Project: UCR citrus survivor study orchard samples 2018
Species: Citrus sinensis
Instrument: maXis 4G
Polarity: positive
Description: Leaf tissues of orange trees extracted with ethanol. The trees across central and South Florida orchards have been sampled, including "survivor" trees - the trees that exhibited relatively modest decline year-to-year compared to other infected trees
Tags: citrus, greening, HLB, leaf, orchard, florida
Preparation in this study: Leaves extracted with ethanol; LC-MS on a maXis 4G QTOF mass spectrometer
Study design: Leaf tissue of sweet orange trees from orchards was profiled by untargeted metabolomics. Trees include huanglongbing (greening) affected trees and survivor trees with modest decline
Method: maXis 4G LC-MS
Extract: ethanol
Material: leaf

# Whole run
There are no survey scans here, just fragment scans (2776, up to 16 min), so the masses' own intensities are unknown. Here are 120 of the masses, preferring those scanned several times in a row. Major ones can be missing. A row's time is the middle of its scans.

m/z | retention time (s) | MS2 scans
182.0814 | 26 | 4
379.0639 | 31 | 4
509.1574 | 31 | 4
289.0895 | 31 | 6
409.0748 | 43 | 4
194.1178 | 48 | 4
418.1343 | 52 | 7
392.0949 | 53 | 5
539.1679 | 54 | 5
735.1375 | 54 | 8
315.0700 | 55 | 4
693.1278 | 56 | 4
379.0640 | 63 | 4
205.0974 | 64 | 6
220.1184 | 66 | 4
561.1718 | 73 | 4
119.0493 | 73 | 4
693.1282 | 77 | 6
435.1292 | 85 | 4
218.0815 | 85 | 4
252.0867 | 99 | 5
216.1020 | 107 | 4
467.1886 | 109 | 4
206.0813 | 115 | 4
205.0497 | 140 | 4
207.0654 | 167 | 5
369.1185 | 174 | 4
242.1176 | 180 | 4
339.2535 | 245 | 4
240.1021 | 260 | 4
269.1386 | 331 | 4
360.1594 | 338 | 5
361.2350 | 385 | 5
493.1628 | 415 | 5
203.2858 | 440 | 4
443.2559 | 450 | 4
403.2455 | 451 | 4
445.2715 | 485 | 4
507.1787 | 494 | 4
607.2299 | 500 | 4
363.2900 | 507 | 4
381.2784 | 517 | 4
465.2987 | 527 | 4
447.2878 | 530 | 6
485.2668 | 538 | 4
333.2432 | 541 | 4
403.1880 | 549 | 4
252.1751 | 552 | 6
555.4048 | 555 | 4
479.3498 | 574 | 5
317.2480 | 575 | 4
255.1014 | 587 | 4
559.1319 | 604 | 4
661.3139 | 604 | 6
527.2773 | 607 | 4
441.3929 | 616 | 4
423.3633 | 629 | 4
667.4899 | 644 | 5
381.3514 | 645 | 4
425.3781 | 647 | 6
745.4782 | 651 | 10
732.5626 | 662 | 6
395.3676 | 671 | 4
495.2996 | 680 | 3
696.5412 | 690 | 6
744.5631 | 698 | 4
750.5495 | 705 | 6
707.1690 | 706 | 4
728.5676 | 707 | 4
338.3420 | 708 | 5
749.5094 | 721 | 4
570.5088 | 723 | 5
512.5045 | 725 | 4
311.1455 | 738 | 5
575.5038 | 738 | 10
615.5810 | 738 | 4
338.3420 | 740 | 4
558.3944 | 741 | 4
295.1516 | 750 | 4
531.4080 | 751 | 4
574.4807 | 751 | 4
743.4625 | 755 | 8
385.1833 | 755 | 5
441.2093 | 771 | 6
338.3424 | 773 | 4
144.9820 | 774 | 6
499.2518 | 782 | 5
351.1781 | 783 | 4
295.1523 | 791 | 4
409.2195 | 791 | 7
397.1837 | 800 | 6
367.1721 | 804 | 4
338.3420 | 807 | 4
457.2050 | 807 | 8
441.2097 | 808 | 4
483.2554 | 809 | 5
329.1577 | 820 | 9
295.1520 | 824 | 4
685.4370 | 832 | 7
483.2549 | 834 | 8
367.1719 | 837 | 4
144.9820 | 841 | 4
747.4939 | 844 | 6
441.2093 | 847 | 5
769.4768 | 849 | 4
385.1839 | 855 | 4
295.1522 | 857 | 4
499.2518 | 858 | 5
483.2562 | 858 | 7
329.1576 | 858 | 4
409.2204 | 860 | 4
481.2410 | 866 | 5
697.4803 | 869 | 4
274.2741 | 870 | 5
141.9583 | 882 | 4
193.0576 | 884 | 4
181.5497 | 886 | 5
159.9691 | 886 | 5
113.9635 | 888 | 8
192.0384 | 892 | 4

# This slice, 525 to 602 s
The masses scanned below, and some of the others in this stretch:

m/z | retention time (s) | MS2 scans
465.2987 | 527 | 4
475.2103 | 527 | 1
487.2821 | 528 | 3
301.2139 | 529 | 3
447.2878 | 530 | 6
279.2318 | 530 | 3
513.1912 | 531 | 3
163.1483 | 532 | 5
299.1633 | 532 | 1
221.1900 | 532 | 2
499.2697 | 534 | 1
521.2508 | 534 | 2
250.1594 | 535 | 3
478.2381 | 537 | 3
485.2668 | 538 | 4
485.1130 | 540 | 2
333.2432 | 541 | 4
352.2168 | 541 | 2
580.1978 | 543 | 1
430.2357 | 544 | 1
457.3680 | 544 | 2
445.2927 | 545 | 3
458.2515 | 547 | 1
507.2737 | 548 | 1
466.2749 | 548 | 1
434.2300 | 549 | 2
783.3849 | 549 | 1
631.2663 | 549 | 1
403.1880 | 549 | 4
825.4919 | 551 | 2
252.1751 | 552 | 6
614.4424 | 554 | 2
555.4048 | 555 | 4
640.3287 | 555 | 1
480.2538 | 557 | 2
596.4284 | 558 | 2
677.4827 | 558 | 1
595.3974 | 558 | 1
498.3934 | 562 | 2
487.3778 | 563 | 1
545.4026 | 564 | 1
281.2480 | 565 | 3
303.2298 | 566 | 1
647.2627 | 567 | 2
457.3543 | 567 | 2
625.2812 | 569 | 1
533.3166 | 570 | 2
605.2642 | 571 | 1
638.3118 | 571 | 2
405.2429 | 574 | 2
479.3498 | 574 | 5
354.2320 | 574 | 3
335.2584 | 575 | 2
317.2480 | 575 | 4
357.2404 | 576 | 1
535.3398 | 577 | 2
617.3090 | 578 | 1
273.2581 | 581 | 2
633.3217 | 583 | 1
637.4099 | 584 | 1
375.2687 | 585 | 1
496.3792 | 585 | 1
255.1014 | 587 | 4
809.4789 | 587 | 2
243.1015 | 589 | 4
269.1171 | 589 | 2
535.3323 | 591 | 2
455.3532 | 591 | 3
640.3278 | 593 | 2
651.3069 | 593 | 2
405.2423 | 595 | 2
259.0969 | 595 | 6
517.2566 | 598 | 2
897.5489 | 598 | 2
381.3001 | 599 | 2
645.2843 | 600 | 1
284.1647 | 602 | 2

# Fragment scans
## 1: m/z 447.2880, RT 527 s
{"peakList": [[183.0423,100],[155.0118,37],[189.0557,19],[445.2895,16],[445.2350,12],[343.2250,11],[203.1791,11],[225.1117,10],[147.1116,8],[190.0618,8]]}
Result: Best ion formula, uncertain: C23H44O6P+. Another ion of the same compound would help confirm this.
Fragment ions: m/z 183.0423 C5H12O5P+ | m/z 203.1791 C15H23+

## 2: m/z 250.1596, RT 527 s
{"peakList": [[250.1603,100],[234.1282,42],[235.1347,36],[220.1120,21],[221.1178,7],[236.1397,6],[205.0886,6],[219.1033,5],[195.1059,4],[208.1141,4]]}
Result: Ion C18H20N+, likely [M+H]+ of C18H19N; structure open.
Fragment ions: m/z 220.1120 C16H14N+ (loss of C2H6) | m/z 234.1282 C17H16N+ (loss of CH4) | m/z 235.1347 C17H17N+• | m/z 250.1603 C18H20N+ precursor

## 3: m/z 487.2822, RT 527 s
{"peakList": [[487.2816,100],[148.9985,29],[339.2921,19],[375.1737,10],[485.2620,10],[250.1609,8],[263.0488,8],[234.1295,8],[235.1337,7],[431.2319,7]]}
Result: Best ion formula, uncertain: C23H45NaO7P+. A better scan would help confirm this.

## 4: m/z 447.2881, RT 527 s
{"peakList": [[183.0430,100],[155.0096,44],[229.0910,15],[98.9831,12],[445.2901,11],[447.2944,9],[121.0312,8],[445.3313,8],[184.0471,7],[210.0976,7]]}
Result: Best ion formula, uncertain: C23H44O6P+. Another ion of the same compound would help confirm this.

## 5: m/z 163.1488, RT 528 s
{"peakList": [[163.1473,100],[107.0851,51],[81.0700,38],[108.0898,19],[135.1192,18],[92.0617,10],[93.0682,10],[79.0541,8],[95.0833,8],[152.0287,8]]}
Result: Composition C12H19+; not identified further. A better scan would help confirm this.
Fragment ions: m/z 79.0541 C6H7+ (loss of C6H12) | m/z 81.0700 C6H9+ (loss of C6H10) | m/z 92.0617 C7H8+• | m/z 107.0851 C8H11+ (loss of C4H8) | m/z 163.1473 C12H19+ precursor

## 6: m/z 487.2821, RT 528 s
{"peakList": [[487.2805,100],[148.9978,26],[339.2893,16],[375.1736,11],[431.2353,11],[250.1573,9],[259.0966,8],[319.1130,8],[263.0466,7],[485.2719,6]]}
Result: Best ion formula, uncertain: C23H45NaO7P+. A better scan would help confirm this.

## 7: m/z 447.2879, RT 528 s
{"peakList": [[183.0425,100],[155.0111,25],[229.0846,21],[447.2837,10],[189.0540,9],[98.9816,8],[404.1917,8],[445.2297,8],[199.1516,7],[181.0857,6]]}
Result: Composition C23H44O6P+; not identified further. Another ion of the same compound would help confirm this.

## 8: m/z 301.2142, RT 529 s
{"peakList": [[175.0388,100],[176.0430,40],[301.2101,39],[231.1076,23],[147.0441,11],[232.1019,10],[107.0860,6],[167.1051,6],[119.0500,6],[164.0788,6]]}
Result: Composition C18H30NaO2+; not identified further. Another ion of the same compound would help confirm this. Some main peaks are unassigned, so the spectrum may be mixed.

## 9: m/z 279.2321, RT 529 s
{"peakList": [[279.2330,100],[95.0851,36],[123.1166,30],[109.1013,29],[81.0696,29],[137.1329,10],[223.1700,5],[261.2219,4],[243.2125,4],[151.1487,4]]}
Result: Probably FA 18:3, C18H30O2, as [M+H]+.
Fragment ions: m/z 81.0696 C6H9+ | m/z 95.0851 C7H11+ | m/z 109.1013 C8H13+ | m/z 123.1166 C9H15+ | m/z 137.1329 C10H17+ | m/z 151.1487 C11H19+ | m/z 223.1700 C14H23O2+ (loss of C4H8) | m/z 261.2219 C18H29O+ (loss of H2O) | m/z 279.2330 C18H31O2+ precursor

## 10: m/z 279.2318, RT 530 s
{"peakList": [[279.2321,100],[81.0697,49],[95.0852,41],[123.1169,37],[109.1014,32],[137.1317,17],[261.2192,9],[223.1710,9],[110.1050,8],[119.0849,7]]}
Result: Probably FA 18:3, C18H30O2, as [M+H]+.
Fragment ions: m/z 81.0697 C6H9+ | m/z 95.0852 C7H11+ | m/z 109.1014 C8H13+ | m/z 119.0849 C9H11+ | m/z 123.1169 C9H15+ | m/z 137.1317 C10H17+ | m/z 279.2321 C18H31O2+ precursor

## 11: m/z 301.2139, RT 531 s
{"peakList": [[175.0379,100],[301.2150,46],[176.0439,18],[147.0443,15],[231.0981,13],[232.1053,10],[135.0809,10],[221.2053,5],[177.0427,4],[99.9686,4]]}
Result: Elutes with scan 9, and the two masses fit one molecule, C18H30O2, as [M+H]+ there and [M+Na]+ here. So this ion is probably C18H30NaO2+.

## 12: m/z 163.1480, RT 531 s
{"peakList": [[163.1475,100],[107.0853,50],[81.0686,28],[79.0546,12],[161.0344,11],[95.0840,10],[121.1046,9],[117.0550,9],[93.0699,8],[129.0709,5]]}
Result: Composition C12H19+; not identified further. A better scan would help confirm this.
Fragment ions: m/z 79.0546 C6H7+ (loss of C6H12) | m/z 93.0699 C7H9+ (loss of C5H10) | m/z 107.0853 C8H11+ (loss of C4H8) | m/z 163.1475 C12H19+ precursor

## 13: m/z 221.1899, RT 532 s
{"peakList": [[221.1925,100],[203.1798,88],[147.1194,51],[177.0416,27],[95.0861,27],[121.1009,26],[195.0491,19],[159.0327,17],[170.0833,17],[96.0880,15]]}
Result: Mass differences fit H2O to 203.1798. By mass alone: 121.1009 C9H13+, 95.0861 C7H11+.

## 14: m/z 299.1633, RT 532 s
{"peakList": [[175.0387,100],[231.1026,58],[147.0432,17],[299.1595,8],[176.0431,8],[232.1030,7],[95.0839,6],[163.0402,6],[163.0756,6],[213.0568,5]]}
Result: Best ion formula, uncertain: C19H23O3+. Possibly formed in the source.
Fragment ions: m/z 147.0432 C9H7O2+ | m/z 163.0756 C10H11O2+ | m/z 175.0387 C10H7O3+

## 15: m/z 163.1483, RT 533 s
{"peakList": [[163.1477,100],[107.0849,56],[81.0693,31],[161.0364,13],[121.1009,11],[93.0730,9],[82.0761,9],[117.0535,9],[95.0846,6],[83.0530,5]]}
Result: Composition C12H19+; not identified further. A better scan would help confirm this.
Fragment ions: m/z 81.0693 C6H9+ (loss of C6H10) | m/z 95.0846 C7H11+ (loss of C5H8) | m/z 107.0849 C8H11+ (loss of C4H8) | m/z 121.1009 C9H13+ (loss of C3H6) | m/z 163.1477 C12H19+ precursor

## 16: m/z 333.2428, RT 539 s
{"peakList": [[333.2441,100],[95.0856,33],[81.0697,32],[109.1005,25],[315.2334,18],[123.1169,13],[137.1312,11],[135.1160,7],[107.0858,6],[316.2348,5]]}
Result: Ranked ion formulas (unconfirmed): C21H33O3+, score 0.94. Under C21H33O3+: fragment formulas: 135.1160 C10H15+, 123.1169 C9H15+, 109.1005 C8H13+, 107.0858 C8H11+, 95.0856 C7H11+, 81.0697 C6H9+.

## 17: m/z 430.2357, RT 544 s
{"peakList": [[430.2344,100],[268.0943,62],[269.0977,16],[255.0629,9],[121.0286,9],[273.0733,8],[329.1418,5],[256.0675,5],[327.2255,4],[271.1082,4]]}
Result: Best ion formula, uncertain: C26H33NNaO3+. Another ion of the same compound would help confirm this.
Fragment ions: m/z 121.0286 C7H5O2+ | m/z 268.0943 C14H15NNaO3+ | m/z 271.1082 C18H16NaO+ | m/z 430.2344 C26H33NNaO3+ precursor

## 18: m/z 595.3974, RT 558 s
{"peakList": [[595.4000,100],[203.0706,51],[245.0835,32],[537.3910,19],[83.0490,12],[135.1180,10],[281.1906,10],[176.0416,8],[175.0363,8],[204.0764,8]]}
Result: By mass alone: 83.0490 C5H7O+.

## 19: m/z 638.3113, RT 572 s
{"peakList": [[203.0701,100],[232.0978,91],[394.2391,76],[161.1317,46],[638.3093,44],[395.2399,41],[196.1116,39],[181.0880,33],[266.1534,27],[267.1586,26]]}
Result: By mass alone: 161.1317 C12H17+.

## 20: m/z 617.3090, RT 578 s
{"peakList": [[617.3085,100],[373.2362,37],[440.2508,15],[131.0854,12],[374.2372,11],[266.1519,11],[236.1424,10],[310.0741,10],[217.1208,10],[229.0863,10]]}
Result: By mass alone: 131.0854 C10H11+.

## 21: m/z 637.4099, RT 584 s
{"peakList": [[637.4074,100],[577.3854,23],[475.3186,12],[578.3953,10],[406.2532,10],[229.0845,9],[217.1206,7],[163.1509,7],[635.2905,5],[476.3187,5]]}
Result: No confident match or formula.

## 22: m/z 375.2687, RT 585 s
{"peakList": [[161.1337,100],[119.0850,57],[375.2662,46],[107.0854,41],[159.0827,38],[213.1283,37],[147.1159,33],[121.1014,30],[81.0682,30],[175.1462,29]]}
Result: By mass alone: 147.1159 C11H15+, 121.1014 C9H13+, 119.0850 C9H11+, 107.0854 C8H11+.

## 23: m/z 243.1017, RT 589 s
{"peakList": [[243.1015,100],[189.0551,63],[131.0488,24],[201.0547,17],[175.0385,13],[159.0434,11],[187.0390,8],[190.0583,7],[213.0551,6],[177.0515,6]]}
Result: Composition C15H15O3+; not identified further.
Fragment ions: m/z 131.0488 C9H7O+ | m/z 159.0434 C10H7O2+ (loss of C5H8O) | m/z 175.0385 C10H7O3+ (loss of C5H8) | m/z 187.0390 C11H7O3+ (loss of C4H8) | m/z 189.0551 C11H9O3+ (loss of C4H6) | m/z 201.0547 C12H9O3+ (loss of C3H6) | m/z 213.0551 C13H9O3+ (loss of C2H6) | m/z 243.1015 C15H15O3+ precursor

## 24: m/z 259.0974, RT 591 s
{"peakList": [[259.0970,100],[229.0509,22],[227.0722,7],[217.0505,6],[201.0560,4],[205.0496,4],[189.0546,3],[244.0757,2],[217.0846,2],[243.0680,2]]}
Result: Composition C15H15O4+; not identified further. A better scan would help confirm this.

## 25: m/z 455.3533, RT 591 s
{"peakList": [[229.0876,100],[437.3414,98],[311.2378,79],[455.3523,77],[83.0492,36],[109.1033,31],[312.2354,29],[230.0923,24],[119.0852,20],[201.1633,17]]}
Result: Composition C30H47O3+; not identified further. A better scan would help confirm this.

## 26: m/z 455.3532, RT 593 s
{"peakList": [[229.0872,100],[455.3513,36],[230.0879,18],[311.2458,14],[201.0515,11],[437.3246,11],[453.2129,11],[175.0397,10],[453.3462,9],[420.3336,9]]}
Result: Composition C30H47O3+; not identified further. A better scan would help confirm this.

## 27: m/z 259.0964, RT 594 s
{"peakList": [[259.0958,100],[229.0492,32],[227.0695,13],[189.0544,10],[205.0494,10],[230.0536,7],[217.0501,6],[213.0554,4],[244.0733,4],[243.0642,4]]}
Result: Composition C15H15O4+; not identified further.
Fragment ions: m/z 189.0544 C11H9O3+ (loss of C4H6O) | m/z 205.0494 C11H9O4+ (loss of C4H6) | m/z 213.0554 C13H9O3+ (loss of C2H6O) | m/z 217.0501 C12H9O4+ (loss of C3H6) | m/z 227.0695 C14H11O3+ (loss of CH4O) | m/z 229.0492 C13H9O4+ (loss of C2H6) | m/z 243.0642 C14H11O4+ (loss of CH4) | m/z 244.0733 C14H12O4+• | m/z 259.0958 C15H15O4+ precursor

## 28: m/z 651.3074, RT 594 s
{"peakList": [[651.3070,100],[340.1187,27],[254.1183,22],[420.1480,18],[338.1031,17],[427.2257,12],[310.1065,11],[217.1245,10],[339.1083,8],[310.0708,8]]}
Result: Unknown.

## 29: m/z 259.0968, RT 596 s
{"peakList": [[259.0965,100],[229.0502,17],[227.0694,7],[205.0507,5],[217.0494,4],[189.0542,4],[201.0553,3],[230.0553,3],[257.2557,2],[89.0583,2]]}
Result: Composition C15H15O4+; not identified further. Likely class: Coumarins and derivatives.
Fragment ions: m/z 189.0542 C11H9O3+ (loss of C4H6O) | m/z 201.0553 C12H9O3+ (loss of C3H6O) | m/z 217.0494 C12H9O4+ (loss of C3H6) | m/z 227.0694 C14H11O3+ (loss of CH4O) | m/z 229.0502 C13H9O4+ (loss of C2H6) | m/z 259.0965 C15H15O4+ precursor

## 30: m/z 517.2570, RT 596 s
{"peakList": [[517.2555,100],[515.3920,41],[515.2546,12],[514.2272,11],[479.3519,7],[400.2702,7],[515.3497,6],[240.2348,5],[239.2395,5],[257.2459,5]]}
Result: Best ion formula, uncertain: C30H38NaO6+. Another ion of the same compound would help confirm this.

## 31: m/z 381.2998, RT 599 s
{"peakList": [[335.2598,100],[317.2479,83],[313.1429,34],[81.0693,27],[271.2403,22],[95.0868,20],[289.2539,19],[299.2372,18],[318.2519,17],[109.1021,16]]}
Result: Ion C23H41O4+, likely [M+H]+ of C23H40O4; structure open.

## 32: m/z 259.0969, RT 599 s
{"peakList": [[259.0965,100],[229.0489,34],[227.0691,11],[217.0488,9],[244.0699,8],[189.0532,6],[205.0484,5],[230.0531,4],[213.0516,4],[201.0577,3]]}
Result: Likely Xanthoxyletin, COc1c2c(cc3oc(=O)ccc13)OC(C)(C)C=C2 or a close isomer (C15H14O4, [M+H]+). A better scan would help confirm this.
Fragment ions: m/z 205.0484 C11H9O4+ (loss of C4H6) | m/z 217.0488 C12H9O4+ (loss of C3H6) | m/z 227.0691 C14H11O3+ (loss of CH4O) | m/z 229.0489 C13H9O4+ (loss of C2H6) | m/z 259.0965 C15H15O4+ precursor
Structure candidates for C15H14O4 [M+H]+, most likely first: Xanthoxyletin, COc1c2c(cc3oc(=O)ccc13)OC(C)(C)C=C2, p=23% | 4-methoxy-8,8-dimethylpyrano[2,3-f]chromen-2-one, COc1cc(=O)oc2c3c(ccc12)OC(C)(C)C=C3, p=13% | 5-Methoxyseselin, COc1cc2c(c3oc(=O)ccc13)C=CC(C)(C)O2, p=9% | Alloxanthoxyletin, COc1cc2oc(=O)ccc2c2c1C=CC(C)(C)O2, p=9% | 5-methoxy-2,2-dimethylpyrano[3,2-h]chromen-9-one, COc1cc2ccc(=O)oc2c2c1C=CC(C)(C)O2, p=7% | something else, p=39%

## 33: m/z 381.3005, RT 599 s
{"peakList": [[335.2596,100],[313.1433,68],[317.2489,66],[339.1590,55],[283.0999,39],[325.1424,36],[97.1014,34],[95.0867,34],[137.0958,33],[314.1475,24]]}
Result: By mass alone: 97.1014 C7H13+.

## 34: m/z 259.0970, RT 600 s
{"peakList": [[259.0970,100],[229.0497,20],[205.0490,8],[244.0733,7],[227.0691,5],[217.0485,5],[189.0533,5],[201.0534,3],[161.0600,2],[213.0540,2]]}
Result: Composition C15H15O4+; not identified further.
Fragment ions: m/z 161.0600 C10H9O2+ (loss of C5H6O2) | m/z 201.0534 C12H9O3+ (loss of C3H6O) | m/z 205.0490 C11H9O4+ (loss of C4H6) | m/z 213.0540 C13H9O3+ (loss of C2H6O) | m/z 217.0485 C12H9O4+ (loss of C3H6) | m/z 227.0691 C14H11O3+ (loss of CH4O) | m/z 229.0497 C13H9O4+ (loss of C2H6) | m/z 244.0733 C14H12O4+• | m/z 259.0970 C15H15O4+ precursor

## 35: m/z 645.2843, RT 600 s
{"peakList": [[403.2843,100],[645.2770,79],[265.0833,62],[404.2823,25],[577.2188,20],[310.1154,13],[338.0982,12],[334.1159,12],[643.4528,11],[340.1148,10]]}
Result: Mass differences fit C5H8 to 577.2188.

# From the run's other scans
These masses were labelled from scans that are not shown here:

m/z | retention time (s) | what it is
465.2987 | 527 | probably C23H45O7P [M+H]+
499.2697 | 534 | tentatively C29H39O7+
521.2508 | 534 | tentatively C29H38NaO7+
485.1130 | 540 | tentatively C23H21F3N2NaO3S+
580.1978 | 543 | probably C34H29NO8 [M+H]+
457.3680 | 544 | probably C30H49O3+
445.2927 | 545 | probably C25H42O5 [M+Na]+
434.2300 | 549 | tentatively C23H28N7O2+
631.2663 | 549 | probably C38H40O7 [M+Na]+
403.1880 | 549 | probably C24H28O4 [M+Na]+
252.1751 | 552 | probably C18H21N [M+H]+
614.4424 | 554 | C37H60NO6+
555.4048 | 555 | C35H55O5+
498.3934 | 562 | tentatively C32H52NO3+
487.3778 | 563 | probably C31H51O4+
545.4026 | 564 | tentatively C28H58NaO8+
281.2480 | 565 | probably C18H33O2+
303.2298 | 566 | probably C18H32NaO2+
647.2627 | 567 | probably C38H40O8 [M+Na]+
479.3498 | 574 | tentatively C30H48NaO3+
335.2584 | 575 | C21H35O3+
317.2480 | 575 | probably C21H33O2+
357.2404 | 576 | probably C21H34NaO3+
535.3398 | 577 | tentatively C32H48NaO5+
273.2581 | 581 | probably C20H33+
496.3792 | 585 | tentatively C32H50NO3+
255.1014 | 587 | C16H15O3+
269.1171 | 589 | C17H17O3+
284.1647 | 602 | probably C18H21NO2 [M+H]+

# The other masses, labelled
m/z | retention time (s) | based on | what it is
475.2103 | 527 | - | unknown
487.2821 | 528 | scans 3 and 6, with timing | probably [M+Na]+ of the molecule that gives 465.2987 (C23H45O7P)
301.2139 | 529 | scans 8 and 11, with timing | probably [M+Na]+ of the molecule that gives 279.2318 (likely FA 18:3)
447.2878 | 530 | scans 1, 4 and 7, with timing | probably [M+H-H2O]+ of the molecule that gives 465.2987 (C23H45O7P)
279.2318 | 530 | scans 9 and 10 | likely FA 18:3, C18H30O2 [M+H]+
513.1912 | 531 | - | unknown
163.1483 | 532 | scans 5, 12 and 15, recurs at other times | probably C12H19+ (perhaps background, or a peak's tail)
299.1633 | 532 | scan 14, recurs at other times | tentatively C19H23O3+ (perhaps background, or a peak's tail)
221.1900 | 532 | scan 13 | unknown
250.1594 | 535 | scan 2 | probably C18H19N [M+H]+
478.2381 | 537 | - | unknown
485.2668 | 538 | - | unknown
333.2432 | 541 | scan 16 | unknown
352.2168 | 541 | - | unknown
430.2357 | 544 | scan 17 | tentatively C26H33NNaO3+
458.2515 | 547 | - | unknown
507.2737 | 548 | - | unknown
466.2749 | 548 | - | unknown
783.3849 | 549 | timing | probably [2M+Na]+ of the molecule that gives 403.1880 (C24H28O4)
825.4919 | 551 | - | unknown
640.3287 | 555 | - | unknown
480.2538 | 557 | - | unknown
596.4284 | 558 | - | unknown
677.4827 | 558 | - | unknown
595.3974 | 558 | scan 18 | unknown
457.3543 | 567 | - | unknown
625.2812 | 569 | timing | probably [M+H]+ of the molecule that gives 647.2627 (C38H40O8)
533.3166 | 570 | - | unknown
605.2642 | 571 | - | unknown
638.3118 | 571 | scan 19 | unknown
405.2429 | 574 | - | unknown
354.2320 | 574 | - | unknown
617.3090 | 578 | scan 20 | unknown
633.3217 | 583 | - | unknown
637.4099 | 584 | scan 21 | unknown
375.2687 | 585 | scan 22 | unknown
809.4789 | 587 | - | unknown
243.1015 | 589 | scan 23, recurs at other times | C15H15O3+ (perhaps background, or a peak's tail)
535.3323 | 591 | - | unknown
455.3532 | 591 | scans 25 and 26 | probably C30H47O3+
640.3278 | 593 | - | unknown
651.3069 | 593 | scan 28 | unknown
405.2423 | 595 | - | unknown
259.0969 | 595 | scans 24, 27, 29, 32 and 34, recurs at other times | likely Xanthoxyletin or an isomer, C15H14O4 [M+H]+ (perhaps background, or a peak's tail)
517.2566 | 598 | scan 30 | tentatively C30H38NaO6+
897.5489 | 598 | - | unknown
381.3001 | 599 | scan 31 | probably C23H40O4 [M+H]+
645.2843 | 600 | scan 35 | unknown

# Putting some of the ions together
- At 527 s, 3 masses probably come from one molecule, C23H45O7P: 465.2987 [M+H]+, 487.2821 [M+Na]+ and 447.2878 [M+H-H2O]+.
- At 530 s, 2 masses probably come from one molecule, likely FA 18:3 (C18H30O2): 279.2318 [M+H]+ and 301.2139 [M+Na]+.
- At 549 s, 2 masses probably come from one molecule, C24H28O4: 403.1880 [M+Na]+ and 783.3849 [2M+Na]+.
- At 567 s, 2 masses probably come from one molecule, C38H40O8: 647.2627 [M+Na]+ and 625.2812 [M+H]+.